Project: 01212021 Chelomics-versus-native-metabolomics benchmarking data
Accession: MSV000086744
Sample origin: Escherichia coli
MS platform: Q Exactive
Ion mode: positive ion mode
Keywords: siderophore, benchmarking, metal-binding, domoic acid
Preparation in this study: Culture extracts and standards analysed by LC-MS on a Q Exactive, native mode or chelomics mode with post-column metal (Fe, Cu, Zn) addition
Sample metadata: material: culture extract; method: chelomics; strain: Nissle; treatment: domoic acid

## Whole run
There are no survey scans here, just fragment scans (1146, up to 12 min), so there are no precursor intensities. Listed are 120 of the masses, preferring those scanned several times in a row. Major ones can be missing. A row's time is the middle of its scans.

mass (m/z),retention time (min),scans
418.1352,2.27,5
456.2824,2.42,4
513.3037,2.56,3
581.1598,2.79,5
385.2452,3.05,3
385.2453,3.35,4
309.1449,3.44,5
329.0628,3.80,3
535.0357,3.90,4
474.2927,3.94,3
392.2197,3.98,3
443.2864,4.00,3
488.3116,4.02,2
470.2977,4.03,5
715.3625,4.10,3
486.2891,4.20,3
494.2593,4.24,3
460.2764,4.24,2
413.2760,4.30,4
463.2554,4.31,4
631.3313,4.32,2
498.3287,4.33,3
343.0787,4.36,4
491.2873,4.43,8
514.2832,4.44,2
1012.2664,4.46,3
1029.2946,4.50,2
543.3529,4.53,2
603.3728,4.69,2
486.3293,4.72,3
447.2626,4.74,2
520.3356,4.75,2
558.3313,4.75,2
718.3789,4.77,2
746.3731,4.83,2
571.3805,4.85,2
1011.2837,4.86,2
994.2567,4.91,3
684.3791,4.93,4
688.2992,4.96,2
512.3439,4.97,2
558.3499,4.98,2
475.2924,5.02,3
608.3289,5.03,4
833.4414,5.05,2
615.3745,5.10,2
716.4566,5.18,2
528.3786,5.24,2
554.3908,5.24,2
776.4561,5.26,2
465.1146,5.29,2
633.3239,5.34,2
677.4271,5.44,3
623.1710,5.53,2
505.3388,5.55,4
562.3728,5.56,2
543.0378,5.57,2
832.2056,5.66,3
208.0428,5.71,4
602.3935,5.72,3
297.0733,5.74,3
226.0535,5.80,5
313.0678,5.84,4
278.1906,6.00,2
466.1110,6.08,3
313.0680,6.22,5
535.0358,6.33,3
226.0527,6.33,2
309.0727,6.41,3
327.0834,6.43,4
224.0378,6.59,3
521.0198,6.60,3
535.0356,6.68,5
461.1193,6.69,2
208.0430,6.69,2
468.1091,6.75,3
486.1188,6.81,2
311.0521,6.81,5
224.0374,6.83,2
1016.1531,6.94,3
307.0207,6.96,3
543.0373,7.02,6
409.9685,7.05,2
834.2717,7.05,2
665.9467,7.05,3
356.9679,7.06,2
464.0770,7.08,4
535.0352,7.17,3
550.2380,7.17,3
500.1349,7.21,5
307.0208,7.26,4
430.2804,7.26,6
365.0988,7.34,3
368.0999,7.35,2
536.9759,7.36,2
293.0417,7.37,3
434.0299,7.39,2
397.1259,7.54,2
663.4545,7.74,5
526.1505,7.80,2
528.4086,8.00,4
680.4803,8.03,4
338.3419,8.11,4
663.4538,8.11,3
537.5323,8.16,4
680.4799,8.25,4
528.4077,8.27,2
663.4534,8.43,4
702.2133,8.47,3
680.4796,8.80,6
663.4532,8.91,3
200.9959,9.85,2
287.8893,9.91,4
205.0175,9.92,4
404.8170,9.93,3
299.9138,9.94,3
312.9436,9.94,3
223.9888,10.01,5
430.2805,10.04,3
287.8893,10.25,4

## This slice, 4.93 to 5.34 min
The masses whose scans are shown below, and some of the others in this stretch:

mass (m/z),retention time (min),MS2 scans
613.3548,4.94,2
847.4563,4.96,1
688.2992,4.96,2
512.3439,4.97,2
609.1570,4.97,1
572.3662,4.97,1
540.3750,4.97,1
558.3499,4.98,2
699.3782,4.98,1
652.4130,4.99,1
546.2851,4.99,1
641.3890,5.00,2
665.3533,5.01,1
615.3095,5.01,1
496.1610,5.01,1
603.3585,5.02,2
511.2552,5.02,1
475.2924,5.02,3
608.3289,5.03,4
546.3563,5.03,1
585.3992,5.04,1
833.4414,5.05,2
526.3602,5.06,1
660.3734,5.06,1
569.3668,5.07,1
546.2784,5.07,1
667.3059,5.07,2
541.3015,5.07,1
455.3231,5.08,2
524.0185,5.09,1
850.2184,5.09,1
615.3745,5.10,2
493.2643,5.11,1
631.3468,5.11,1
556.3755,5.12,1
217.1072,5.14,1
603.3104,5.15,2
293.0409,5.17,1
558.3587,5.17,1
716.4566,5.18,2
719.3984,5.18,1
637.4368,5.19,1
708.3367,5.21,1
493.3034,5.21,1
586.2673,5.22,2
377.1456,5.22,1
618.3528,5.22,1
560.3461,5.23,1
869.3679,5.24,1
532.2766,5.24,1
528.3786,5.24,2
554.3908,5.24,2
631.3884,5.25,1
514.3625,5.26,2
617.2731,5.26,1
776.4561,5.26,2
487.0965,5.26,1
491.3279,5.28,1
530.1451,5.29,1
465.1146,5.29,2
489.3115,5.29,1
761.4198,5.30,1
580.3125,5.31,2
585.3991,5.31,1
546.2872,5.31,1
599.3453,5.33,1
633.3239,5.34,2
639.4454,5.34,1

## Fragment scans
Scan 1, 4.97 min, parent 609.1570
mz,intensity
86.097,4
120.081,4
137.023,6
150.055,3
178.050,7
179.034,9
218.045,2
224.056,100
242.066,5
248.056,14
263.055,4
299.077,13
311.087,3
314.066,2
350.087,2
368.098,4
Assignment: C26H29N2O15+; most likely C26H28N2O15 as [M+H]+. No structure assigned.
Peaks: 120.081 = C8H10N+; 137.023 = C7H5O3+; 178.050 = C9H8NO3+; 179.034 = C9H7O4+; 224.056 = C10H10NO5+; 242.066 = C10H12NO6+; 248.056 = C12H10NO5+; 299.077 = C13H15O8+; 368.098 = C16H18NO9+
Structure candidates, most likely first: O=C(NC1COC(=O)C(NC(=O)c2cc(C3OC(CO)C(O)C(O)C3O)cc(O)c2O)COC1=O)c1cccc(O)c1O as [M+H]+ (in silico), p=9%; O=C(NC(COC(=O)C(CO)NC(=O)c1cc(C2OC(CO)C(O)C(O)C2O)cc(O)c1O)C(=O)O)c1cccc(O)c1O as [M+H-H2O]+, p=8%; O=C(NC(COC(=O)C(CO)NC(=O)c1cccc(O)c1O)C(=O)O)c1cc(C2OC(CO)C(O)C(O)C2O)cc(O)c1O as [M+H-H2O]+, p=4%; other, p=79%

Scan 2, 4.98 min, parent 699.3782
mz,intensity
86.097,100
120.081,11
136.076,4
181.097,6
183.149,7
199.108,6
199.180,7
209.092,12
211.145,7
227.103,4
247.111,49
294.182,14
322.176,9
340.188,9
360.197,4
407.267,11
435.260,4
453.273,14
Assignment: Small ions: 120.081 C8H10N+, 86.097 C5H12N+. Often a marker: 86.097 (leucine or isoleucine immonium); isomers are possible. No formula scored well. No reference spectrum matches.

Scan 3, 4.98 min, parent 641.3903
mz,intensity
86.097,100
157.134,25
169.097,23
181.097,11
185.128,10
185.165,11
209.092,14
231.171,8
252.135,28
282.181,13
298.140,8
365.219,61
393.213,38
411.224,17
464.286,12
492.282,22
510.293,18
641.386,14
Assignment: Small ions: 169.097 C8H13N2O2+, 157.134 C8H17N2O+, 86.097 C5H12N+. Often a marker: 86.097 (leucine or isoleucine immonium); isomers are possible. No formula scored well. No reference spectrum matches.

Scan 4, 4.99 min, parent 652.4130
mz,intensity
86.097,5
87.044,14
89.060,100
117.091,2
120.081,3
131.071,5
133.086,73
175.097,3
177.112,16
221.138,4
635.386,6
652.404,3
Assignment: Ion formula probably C28H62NO15+.
Peaks: 87.044 = C4H7O2+; 89.060 = C4H9O2+; 131.071 = C6H11O3+; 133.086 = C6H13O3+; 177.112 = C8H17O4+; 635.386 = C28H59O15+ (NH3 lost)

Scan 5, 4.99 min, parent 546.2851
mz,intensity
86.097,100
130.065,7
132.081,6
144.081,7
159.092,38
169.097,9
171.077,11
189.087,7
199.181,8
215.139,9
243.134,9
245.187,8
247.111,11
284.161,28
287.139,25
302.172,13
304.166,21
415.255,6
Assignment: Small ions: 171.077 C7H11N2O3+, 159.092 C10H11N2+, 144.081 C10H10N+, 132.081 C9H10N+, 130.065 C9H8N+, 86.097 C5H12N+. Often a marker: 159.092 (tryptophan immonium), 86.097 (leucine or isoleucine immonium); isomers are possible. Candidate ion formulas, none certain: C25H44N3O8S+, score 0.38. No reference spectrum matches.

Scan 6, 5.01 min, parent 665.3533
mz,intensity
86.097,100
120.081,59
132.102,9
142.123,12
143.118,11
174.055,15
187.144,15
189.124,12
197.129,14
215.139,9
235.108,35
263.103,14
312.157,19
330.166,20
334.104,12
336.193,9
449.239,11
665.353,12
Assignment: C31H49N6O10+; most likely C31H48N6O10 as [M+H]+. No structure assigned. A better scan would help confirm this.
Peaks: 86.097 = C5H12N+; 120.081 = C8H10N+; 132.102 = C6H14NO2+; 142.123 = C8H16NO+; 143.118 = C7H15N2O+; 174.055 = C10H8NO2+; 187.144 = C9H19N2O2+; 189.124 = C8H17N2O3+; 197.129 = C10H17N2O2+; 215.139 = C10H19N2O3+; 235.108 = C12H15N2O3+; 263.103 = C13H15N2O4+; 330.166 = C14H24N3O6+; 334.104 = C15H16N3O6+; 336.193 = C17H26N3O4+; 665.353 = C31H49N6O10+ (precursor)

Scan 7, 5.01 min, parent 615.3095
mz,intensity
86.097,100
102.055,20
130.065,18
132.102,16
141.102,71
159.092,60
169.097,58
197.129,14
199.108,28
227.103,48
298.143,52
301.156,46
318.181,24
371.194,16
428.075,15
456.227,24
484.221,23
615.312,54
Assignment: Small ions: 169.097 C8H13N2O2+, 159.092 C10H11N2+, 141.102 C7H13N2O+, 132.102 C6H14NO2+, 130.065 C9H8N+, 102.055 C4H8NO2+, 86.097 C5H12N+. Often a marker: 159.092 (tryptophan immonium), 130.065 (indole methylene), 86.097 (leucine or isoleucine immonium); isomers are possible. No formula scored well. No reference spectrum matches.

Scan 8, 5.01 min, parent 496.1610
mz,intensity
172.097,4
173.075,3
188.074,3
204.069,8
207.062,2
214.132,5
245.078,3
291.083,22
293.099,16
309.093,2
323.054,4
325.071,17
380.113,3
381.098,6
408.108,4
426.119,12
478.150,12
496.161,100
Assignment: Precursor loses H2O to 478.150. Small ions: 172.097 C8H14NO3+. No formula scored well. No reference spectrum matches.

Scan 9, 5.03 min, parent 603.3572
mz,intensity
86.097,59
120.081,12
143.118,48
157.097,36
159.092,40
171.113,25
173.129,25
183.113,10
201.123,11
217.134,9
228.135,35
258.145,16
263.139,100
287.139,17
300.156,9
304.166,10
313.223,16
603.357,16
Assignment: Small ions: 173.129 C8H17N2O2+, 171.113 C8H15N2O2+, 159.092 C10H11N2+, 157.097 C7H13N2O2+, 143.118 C7H15N2O+, 120.081 C8H10N+, 86.097 C5H12N+. Often a marker: 159.092 (tryptophan immonium), 86.097 (leucine or isoleucine immonium); isomers are possible. No formula scored well. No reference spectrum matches.

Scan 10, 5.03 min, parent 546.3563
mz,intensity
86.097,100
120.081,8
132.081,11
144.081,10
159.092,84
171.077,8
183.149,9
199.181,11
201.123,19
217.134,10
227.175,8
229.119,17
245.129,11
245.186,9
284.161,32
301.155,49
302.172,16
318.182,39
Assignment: Small ions: 171.077 C7H11N2O3+, 159.092 C10H11N2+, 144.081 C10H10N+, 132.081 C9H10N+, 120.081 C8H10N+, 86.097 C5H12N+. Often a marker: 159.092 (tryptophan immonium), 86.097 (leucine or isoleucine immonium); isomers are possible. No formula scored well. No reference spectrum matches.

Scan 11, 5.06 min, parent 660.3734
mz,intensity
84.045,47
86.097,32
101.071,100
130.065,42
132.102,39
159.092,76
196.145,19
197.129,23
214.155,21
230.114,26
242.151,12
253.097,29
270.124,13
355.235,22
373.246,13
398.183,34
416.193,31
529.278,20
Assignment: C32H50N7O8+; most likely C32H49N7O8 as [M+H]+. No structure assigned.
Peaks: 84.045 = C4H6NO+; 86.097 = C5H12N+; 101.071 = C4H9N2O+; 130.065 = C9H8N+; 132.102 = C6H14NO2+; 159.092 = C10H11N2+; 196.145 = C10H18N3O+; 197.129 = C10H17N2O2+; 214.155 = C10H20N3O2+; 230.114 = C9H16N3O4+; 242.151 = C11H20N3O3+; 253.097 = C15H13N2O2+; 270.124 = C15H16N3O2+; 355.235 = C17H31N4O4+; 373.246 = C17H33N4O5+; 416.193 = C20H26N5O5+

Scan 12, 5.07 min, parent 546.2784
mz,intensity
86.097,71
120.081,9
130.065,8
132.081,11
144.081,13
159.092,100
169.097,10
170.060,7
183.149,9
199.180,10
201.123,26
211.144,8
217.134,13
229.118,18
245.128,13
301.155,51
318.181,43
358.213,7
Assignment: Small ions: 159.092 C10H11N2+, 144.081 C10H10N+, 132.081 C9H10N+, 130.065 C9H8N+, 120.081 C8H10N+, 86.097 C5H12N+. Often a marker: 159.092 (tryptophan immonium), 86.097 (leucine or isoleucine immonium); isomers are possible. No formula scored well. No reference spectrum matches.

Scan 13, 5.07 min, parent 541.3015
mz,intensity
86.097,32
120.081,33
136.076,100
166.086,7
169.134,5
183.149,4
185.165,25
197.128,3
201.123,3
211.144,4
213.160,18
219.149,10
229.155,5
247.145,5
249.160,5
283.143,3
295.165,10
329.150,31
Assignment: Small ions: 136.076 C8H10NO+, 120.081 C8H10N+, 86.097 C5H12N+. Often a marker: 136.076 (tyrosine immonium), 120.081 (phenylalanine immonium), 86.097 (leucine or isoleucine immonium); isomers are possible. No formula scored well. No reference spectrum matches.

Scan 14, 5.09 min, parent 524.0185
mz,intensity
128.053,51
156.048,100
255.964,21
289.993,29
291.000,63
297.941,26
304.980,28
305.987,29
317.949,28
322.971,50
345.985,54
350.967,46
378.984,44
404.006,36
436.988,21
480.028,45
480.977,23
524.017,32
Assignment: Precursor loses CO2 to 480.028. Candidate ion formulas, none certain: C17H18NO14S2+, score 0.24. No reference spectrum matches.

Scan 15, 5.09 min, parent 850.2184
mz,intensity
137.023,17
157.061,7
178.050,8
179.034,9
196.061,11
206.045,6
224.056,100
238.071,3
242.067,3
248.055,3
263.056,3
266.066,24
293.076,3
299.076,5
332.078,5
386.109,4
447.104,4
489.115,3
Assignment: [M+H]+ of C36H39N3O21; a weak lead is O=C(NC(COC(=O)C(COC(=O)C(CO)NC(=O)c1cccc(O)c1O)NC(=O)c1cccc(O)c1O)C(=O)O)c1cc(C2OC(CO)C(O)C(O)C2O)cc(O)c1O or something close to it. Class: Peptidomimetics.
Peaks: 137.023 = C7H5O3+; 157.061 = C6H9N2O3+; 178.050 = C9H8NO3+; 179.034 = C9H7O4+; 196.061 = C9H10NO4+; 206.045 = C10H8NO4+; 224.056 = C10H10NO5+; 266.066 = C12H12NO6+; 299.076 = C13H15O8+; 332.078 = C16H14NO7+
Structure candidates for C36H39N3O21 [M+H]+, most likely first: O=C(NC(COC(=O)C(COC(=O)C(CO)NC(=O)c1cccc(O)c1O)NC(=O)c1cccc(O)c1O)C(=O)O)c1cc(C2OC(CO)C(O)C(O)C2O)cc(O)c1O, p=18%; other, p=82%

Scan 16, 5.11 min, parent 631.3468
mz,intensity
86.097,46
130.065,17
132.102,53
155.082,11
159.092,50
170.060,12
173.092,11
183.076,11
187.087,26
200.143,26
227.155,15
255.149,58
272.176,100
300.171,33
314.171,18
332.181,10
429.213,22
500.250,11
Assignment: C31H47N6O8+; most likely C31H46N6O8 as [M+H]+. No structure assigned.
Peaks: 86.097 = C5H12N+; 130.065 = C9H8N+; 132.102 = C6H14NO2+; 155.082 = C7H11N2O2+; 159.092 = C10H11N2+; 170.060 = C11H8NO+; 173.092 = C7H13N2O3+; 183.076 = C8H11N2O3+; 187.087 = C11H11N2O+; 200.143 = C14H18N+; 227.155 = C15H19N2+; 255.149 = C16H19N2O+; 272.176 = C16H22N3O+; 300.171 = C17H22N3O2+; 314.171 = C14H24N3O5+; 429.213 = C22H29N4O5+; 500.250 = C25H34N5O6+ (C6H13NO2 lost)

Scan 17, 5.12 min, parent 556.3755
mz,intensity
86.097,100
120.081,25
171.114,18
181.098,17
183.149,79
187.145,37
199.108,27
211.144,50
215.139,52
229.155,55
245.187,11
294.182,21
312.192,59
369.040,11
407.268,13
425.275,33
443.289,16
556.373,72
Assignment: Small ions: 120.081 C8H10N+, 86.097 C5H12N+. Often a marker: 120.081 (phenylalanine immonium), 86.097 (leucine or isoleucine immonium); isomers are possible. Candidate ion formulas, none certain: C32H50N3O5+, score 0.36. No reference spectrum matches.

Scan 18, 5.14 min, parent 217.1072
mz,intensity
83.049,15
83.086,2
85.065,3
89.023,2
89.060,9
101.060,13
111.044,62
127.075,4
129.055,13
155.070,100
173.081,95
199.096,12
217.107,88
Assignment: Tentatively Lactone G (AA-DEG), O=C1CCCCC(=O)OCCOCCO1 (C10H16O5, [M+H]+).
Peaks: 83.049 = C5H7O+ (C5H10O4 lost); 89.060 = C4H9O2+ (C6H8O3 lost); 101.060 = C5H9O2+ (C5H8O3 lost); 111.044 = C6H7O2+ (C4H10O3 lost); 129.055 = C6H9O3+ (C4H8O2 lost); 155.070 = C8H11O3+ (C2H6O2 lost); 173.081 = C8H13O4+ (C2H4O lost); 199.096 = C10H15O4+ (H2O lost); 217.107 = C10H17O5+ (precursor)
Structure candidates for C10H16O5 [M+H]+, most likely first: Lactone G (AA-DEG), O=C1CCCCC(=O)OCCOCCO1, p=63%; other, p=37%

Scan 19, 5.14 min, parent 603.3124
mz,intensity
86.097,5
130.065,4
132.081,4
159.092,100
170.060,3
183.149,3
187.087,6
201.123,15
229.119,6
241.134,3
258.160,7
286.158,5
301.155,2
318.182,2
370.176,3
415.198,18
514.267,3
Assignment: Ion formula probably C29H43N6O8+.
Peaks: 86.097 = C5H12N+; 159.092 = C10H11N2+; 187.087 = C11H11N2O+; 201.123 = C9H17N2O3+; 229.119 = C10H17N2O4+; 258.160 = C15H20N3O+; 415.198 = C21H27N4O5+ (C8H16N2O3 lost)

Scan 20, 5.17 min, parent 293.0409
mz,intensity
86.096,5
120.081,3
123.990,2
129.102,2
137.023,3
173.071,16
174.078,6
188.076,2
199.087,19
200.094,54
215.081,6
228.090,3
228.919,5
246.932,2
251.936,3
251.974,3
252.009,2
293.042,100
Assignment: Small ions: 86.096 C5H12N+. Candidate ion formulas, none certain: C13H13N2O2S2+, score 0.34. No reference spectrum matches.

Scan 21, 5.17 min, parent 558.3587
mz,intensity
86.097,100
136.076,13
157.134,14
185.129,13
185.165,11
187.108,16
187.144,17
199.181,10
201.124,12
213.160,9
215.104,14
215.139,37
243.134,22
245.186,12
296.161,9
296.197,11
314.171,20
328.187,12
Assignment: Small ions: 157.134 C8H17N2O+, 136.076 C8H10NO+, 86.097 C5H12N+. Often a marker: 86.097 (leucine or isoleucine immonium); isomers are possible. No formula scored well. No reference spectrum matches.

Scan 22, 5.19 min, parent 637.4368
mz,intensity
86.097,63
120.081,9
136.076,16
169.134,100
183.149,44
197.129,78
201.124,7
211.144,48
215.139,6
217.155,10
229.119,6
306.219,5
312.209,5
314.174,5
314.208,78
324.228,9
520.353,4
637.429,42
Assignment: Small ions: 169.134 C9H17N2O+, 136.076 C8H10NO+, 120.081 C8H10N+, 86.097 C5H12N+. Often a marker: 136.076 (tyrosine immonium), 86.097 (leucine or isoleucine immonium); isomers are possible. No formula scored well. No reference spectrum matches.

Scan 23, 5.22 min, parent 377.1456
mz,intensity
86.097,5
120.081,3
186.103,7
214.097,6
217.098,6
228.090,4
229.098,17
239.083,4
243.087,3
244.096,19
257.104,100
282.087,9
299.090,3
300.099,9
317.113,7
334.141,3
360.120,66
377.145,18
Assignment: Likely Riboflavin, Cc1cc2nc3c(=O)[nH]c(=O)nc-3n(CC(O)C(O)C(O)CO)c2cc1C (C17H20N4O6, [M+H]+).
Peaks: 86.097 = C5H12N+; 186.103 = C11H12N3+ (C6H9NO6 lost); 214.097 = C12H12N3O+ (C5H9NO5 lost); 217.098 = C12H13N2O2+ (C5H8N2O4 lost); 229.098 = C13H13N2O2+ (C4H8N2O4 lost); 244.096 = C12H12N4O2+•; 257.104 = C13H13N4O2+ (*Cn1c2nc(=O)[nH]c(=O)c-2nc2cc(C)c(C)cc21); 282.087 = C15H12N3O3+; 300.099 = C15H14N3O4+ (C2H7NO2 lost); 317.113 = C16H17N2O5+ (CH4N2O lost); 360.120 = C17H18N3O6+ (NH3 lost); 377.145 = C17H21N4O6+ (precursor)
Structure candidates for C17H20N4O6 [M+H]+, most likely first: Riboflavin, Cc1cc2nc3c(=O)[nH]c(=O)nc-3n(CC(O)C(O)C(O)CO)c2cc1C, p=83%; other, p=17%

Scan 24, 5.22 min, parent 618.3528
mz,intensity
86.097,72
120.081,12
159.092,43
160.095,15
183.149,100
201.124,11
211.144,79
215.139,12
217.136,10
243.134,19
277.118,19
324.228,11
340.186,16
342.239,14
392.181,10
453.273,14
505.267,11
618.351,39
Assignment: Small ions: 159.092 C10H11N2+, 120.081 C8H10N+, 86.097 C5H12N+. Often a marker: 159.092 (tryptophan immonium), 86.097 (leucine or isoleucine immonium); isomers are possible. No formula scored well. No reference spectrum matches.

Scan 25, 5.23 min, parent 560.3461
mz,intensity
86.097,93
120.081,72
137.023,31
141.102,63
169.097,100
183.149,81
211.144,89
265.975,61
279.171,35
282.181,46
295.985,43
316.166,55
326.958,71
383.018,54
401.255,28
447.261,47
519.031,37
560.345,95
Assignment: C29H46N5O6+; most likely C29H45N5O6 as [M+H]+. No structure assigned.
Peaks: 86.097 = C5H12N+; 120.081 = C8H10N+; 137.023 = C7H5O3+; 141.102 = C7H13N2O+; 169.097 = C8H13N2O2+; 183.149 = C10H19N2O+; 211.144 = C11H19N2O2+; 279.171 = C15H23N2O3+; 282.181 = C14H24N3O3+; 316.166 = C17H22N3O3+; 401.255 = C22H33N4O3+ (C7H13NO3 lost); 447.261 = C23H35N4O5+ (C6H11NO lost); 560.345 = C29H46N5O6+ (precursor)

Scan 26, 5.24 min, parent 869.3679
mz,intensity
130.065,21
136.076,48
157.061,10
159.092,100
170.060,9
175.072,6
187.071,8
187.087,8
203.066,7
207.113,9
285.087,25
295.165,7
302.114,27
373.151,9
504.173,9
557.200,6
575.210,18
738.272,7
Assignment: C40H53N8O14+; most likely C40H52N8O14 as [M+H]+. No structure assigned.
Peaks: 130.065 = C9H8N+; 136.076 = C8H10NO+; 157.061 = C6H9N2O3+; 159.092 = C10H11N2+; 170.060 = C11H8NO+; 175.072 = C6H11N2O4+; 187.071 = C7H11N2O4+; 187.087 = C11H11N2O+; 203.066 = C7H11N2O5+; 207.113 = C11H15N2O2+; 285.087 = C15H13N2O4+; 295.165 = C15H23N2O4+; 302.114 = C15H16N3O4+; 738.272 = C34H40N7O12+ (C6H13NO2 lost)

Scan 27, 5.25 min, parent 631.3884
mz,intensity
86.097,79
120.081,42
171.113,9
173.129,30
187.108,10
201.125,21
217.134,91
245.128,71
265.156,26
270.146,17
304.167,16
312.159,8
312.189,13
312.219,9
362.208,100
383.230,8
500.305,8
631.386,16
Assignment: Small ions: 173.129 C8H17N2O2+, 171.113 C8H15N2O2+, 120.081 C8H10N+, 86.097 C5H12N+. Often a marker: 120.081 (phenylalanine immonium), 86.097 (leucine or isoleucine immonium); isomers are possible. No formula scored well. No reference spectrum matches.

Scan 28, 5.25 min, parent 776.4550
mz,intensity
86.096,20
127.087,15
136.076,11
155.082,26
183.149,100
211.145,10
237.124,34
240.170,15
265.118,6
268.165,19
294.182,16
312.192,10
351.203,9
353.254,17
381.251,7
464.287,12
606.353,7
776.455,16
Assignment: C38H62N7O10+; most likely C38H61N7O10 as [M+H]+. No structure assigned. Class: Polypeptides.
Peaks: 86.096 = C5H12N+; 127.087 = C6H11N2O+; 136.076 = C8H10NO+; 155.082 = C7H11N2O2+; 183.149 = C10H19N2O+; 211.145 = C11H19N2O2+; 237.124 = C12H17N2O3+; 240.170 = C12H22N3O2+; 265.118 = C13H17N2O4+; 268.165 = C13H22N3O3+; 294.182 = C15H24N3O3+; 381.251 = C19H33N4O4+; 776.455 = C38H62N7O10+ (precursor)

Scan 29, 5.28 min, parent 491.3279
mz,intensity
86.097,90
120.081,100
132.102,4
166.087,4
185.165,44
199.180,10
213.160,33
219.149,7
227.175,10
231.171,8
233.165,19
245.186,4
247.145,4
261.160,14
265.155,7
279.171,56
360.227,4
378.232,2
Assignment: Candidate ion formulas, none certain: C31H43N2O3+, score 0.51. The first would be C31H42N2O3 as [M+H]+. Assuming C31H43N2O3+: fragment formulas: 279.171 C15H23N2O3+, 265.155 C14H21N2O3+, 261.160 C15H21N2O2+, 247.145 C14H19N2O2+, 233.165 C14H21N2O+, 231.171 C11H23N2O3+, 227.175 C12H23N2O2+, 219.149 C13H19N2O+, 213.160 C11H21N2O2+, 185.165 C10H21N2O+, 120.081 C8H10N+, 86.097 C5H12N+. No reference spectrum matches.

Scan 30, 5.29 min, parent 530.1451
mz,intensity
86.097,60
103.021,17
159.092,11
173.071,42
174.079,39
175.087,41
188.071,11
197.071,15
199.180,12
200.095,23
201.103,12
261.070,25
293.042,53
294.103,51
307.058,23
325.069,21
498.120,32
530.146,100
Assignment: Precursor loses CH4O to 498.120. Small ions: 159.092 C10H11N2+, 86.097 C5H12N+. Often a marker: 159.092 (tryptophan immonium), 86.097 (leucine or isoleucine immonium); isomers are possible. Candidate ion formulas, none certain: C21H28N3O11S+, score 0.50. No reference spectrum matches.

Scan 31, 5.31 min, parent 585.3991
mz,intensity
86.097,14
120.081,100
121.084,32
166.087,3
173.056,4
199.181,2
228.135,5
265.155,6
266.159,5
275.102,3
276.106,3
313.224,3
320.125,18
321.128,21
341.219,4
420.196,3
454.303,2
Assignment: C28H53N6O7+; most likely C28H52N6O7 as [M+H]+. No structure assigned.
Peaks: 86.097 = C5H12N+; 120.081 = C8H10N+; 228.135 = C10H18N3O3+; 265.155 = C14H21N2O3+; 320.125 = C15H18N3O5+; 321.128 = C24H17O+

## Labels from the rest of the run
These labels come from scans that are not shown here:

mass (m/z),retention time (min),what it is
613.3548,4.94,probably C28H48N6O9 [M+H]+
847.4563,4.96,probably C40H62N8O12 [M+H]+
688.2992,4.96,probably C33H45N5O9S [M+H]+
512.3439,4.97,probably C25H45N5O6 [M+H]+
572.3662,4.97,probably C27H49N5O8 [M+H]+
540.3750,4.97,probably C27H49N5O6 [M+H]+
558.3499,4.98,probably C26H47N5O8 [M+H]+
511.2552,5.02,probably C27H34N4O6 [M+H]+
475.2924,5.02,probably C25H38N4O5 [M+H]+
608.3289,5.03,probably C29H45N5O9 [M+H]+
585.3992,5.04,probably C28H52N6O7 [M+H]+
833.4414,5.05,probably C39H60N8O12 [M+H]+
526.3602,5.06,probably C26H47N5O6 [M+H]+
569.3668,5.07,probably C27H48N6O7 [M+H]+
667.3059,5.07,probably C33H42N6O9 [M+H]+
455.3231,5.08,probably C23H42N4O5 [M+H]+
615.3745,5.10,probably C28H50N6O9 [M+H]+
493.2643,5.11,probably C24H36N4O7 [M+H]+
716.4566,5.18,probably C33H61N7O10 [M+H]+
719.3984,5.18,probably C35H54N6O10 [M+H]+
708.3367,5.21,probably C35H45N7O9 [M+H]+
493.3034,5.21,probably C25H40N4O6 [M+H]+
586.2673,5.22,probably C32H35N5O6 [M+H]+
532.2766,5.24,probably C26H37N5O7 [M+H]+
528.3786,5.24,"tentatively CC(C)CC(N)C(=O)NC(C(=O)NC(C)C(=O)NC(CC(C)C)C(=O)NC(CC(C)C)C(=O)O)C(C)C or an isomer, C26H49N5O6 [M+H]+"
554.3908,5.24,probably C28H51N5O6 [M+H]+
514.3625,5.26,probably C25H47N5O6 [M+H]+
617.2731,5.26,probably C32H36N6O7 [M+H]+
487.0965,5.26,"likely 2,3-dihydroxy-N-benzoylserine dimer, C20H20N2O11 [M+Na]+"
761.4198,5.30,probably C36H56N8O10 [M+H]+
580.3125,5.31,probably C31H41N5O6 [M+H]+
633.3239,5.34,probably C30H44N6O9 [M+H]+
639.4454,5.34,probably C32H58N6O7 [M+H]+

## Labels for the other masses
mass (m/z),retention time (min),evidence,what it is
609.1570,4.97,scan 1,probably C26H28N2O15 [M+H]+
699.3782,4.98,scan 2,unknown
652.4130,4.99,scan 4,tentatively C28H62NO15+
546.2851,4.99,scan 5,unknown
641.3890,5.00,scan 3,unknown
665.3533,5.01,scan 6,probably C31H48N6O10 [M+H]+
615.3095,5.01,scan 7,unknown
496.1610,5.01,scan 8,unknown
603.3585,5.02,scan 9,unknown
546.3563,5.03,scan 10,unknown
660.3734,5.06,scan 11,probably C32H49N7O8 [M+H]+
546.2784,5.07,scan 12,unknown
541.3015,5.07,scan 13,unknown
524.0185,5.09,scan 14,unknown
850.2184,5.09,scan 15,"tentatively O=C(NC(COC(=O)C(COC(=O)C(CO)NC(=O)c1cccc(O)c1O)NC(=O)c1cccc(O)c1O)C(=O)O)c1cc(C2OC(CO)C(O)C(O)C2O)cc(O)c1O or an isomer, C36H39N3O21 [M+H]+"
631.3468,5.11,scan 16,probably C31H46N6O8 [M+H]+
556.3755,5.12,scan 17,unknown
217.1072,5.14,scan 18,"tentatively Lactone G (AA-DEG), C10H16O5 [M+H]+, usually a lab contaminant"
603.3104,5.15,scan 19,tentatively C29H43N6O8+
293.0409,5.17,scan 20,unknown
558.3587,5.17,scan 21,unknown
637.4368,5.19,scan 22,unknown
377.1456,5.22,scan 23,"likely Riboflavin, C17H20N4O6 [M+H]+"
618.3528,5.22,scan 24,unknown
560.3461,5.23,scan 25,probably C29H45N5O6 [M+H]+
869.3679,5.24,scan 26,probably C40H52N8O14 [M+H]+
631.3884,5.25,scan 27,unknown
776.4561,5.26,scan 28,probably C38H61N7O10 [M+H]+
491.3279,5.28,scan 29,unknown
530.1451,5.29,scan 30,unknown
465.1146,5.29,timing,"probably [M+H]+ of the molecule that gives 487.0965 (likely 2,3-dihydroxy-N-benzoylserine dimer)"
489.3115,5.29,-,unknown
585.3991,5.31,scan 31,probably C28H52N6O7 [M+H]+
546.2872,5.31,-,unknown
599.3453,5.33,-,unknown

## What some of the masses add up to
- At 5.26 min, 2 masses probably come from one molecule, likely 2,3-dihydroxy-N-benzoylserine dimer (C20H20N2O11): 487.0965 [M+Na]+ and 465.1146 [M+H]+.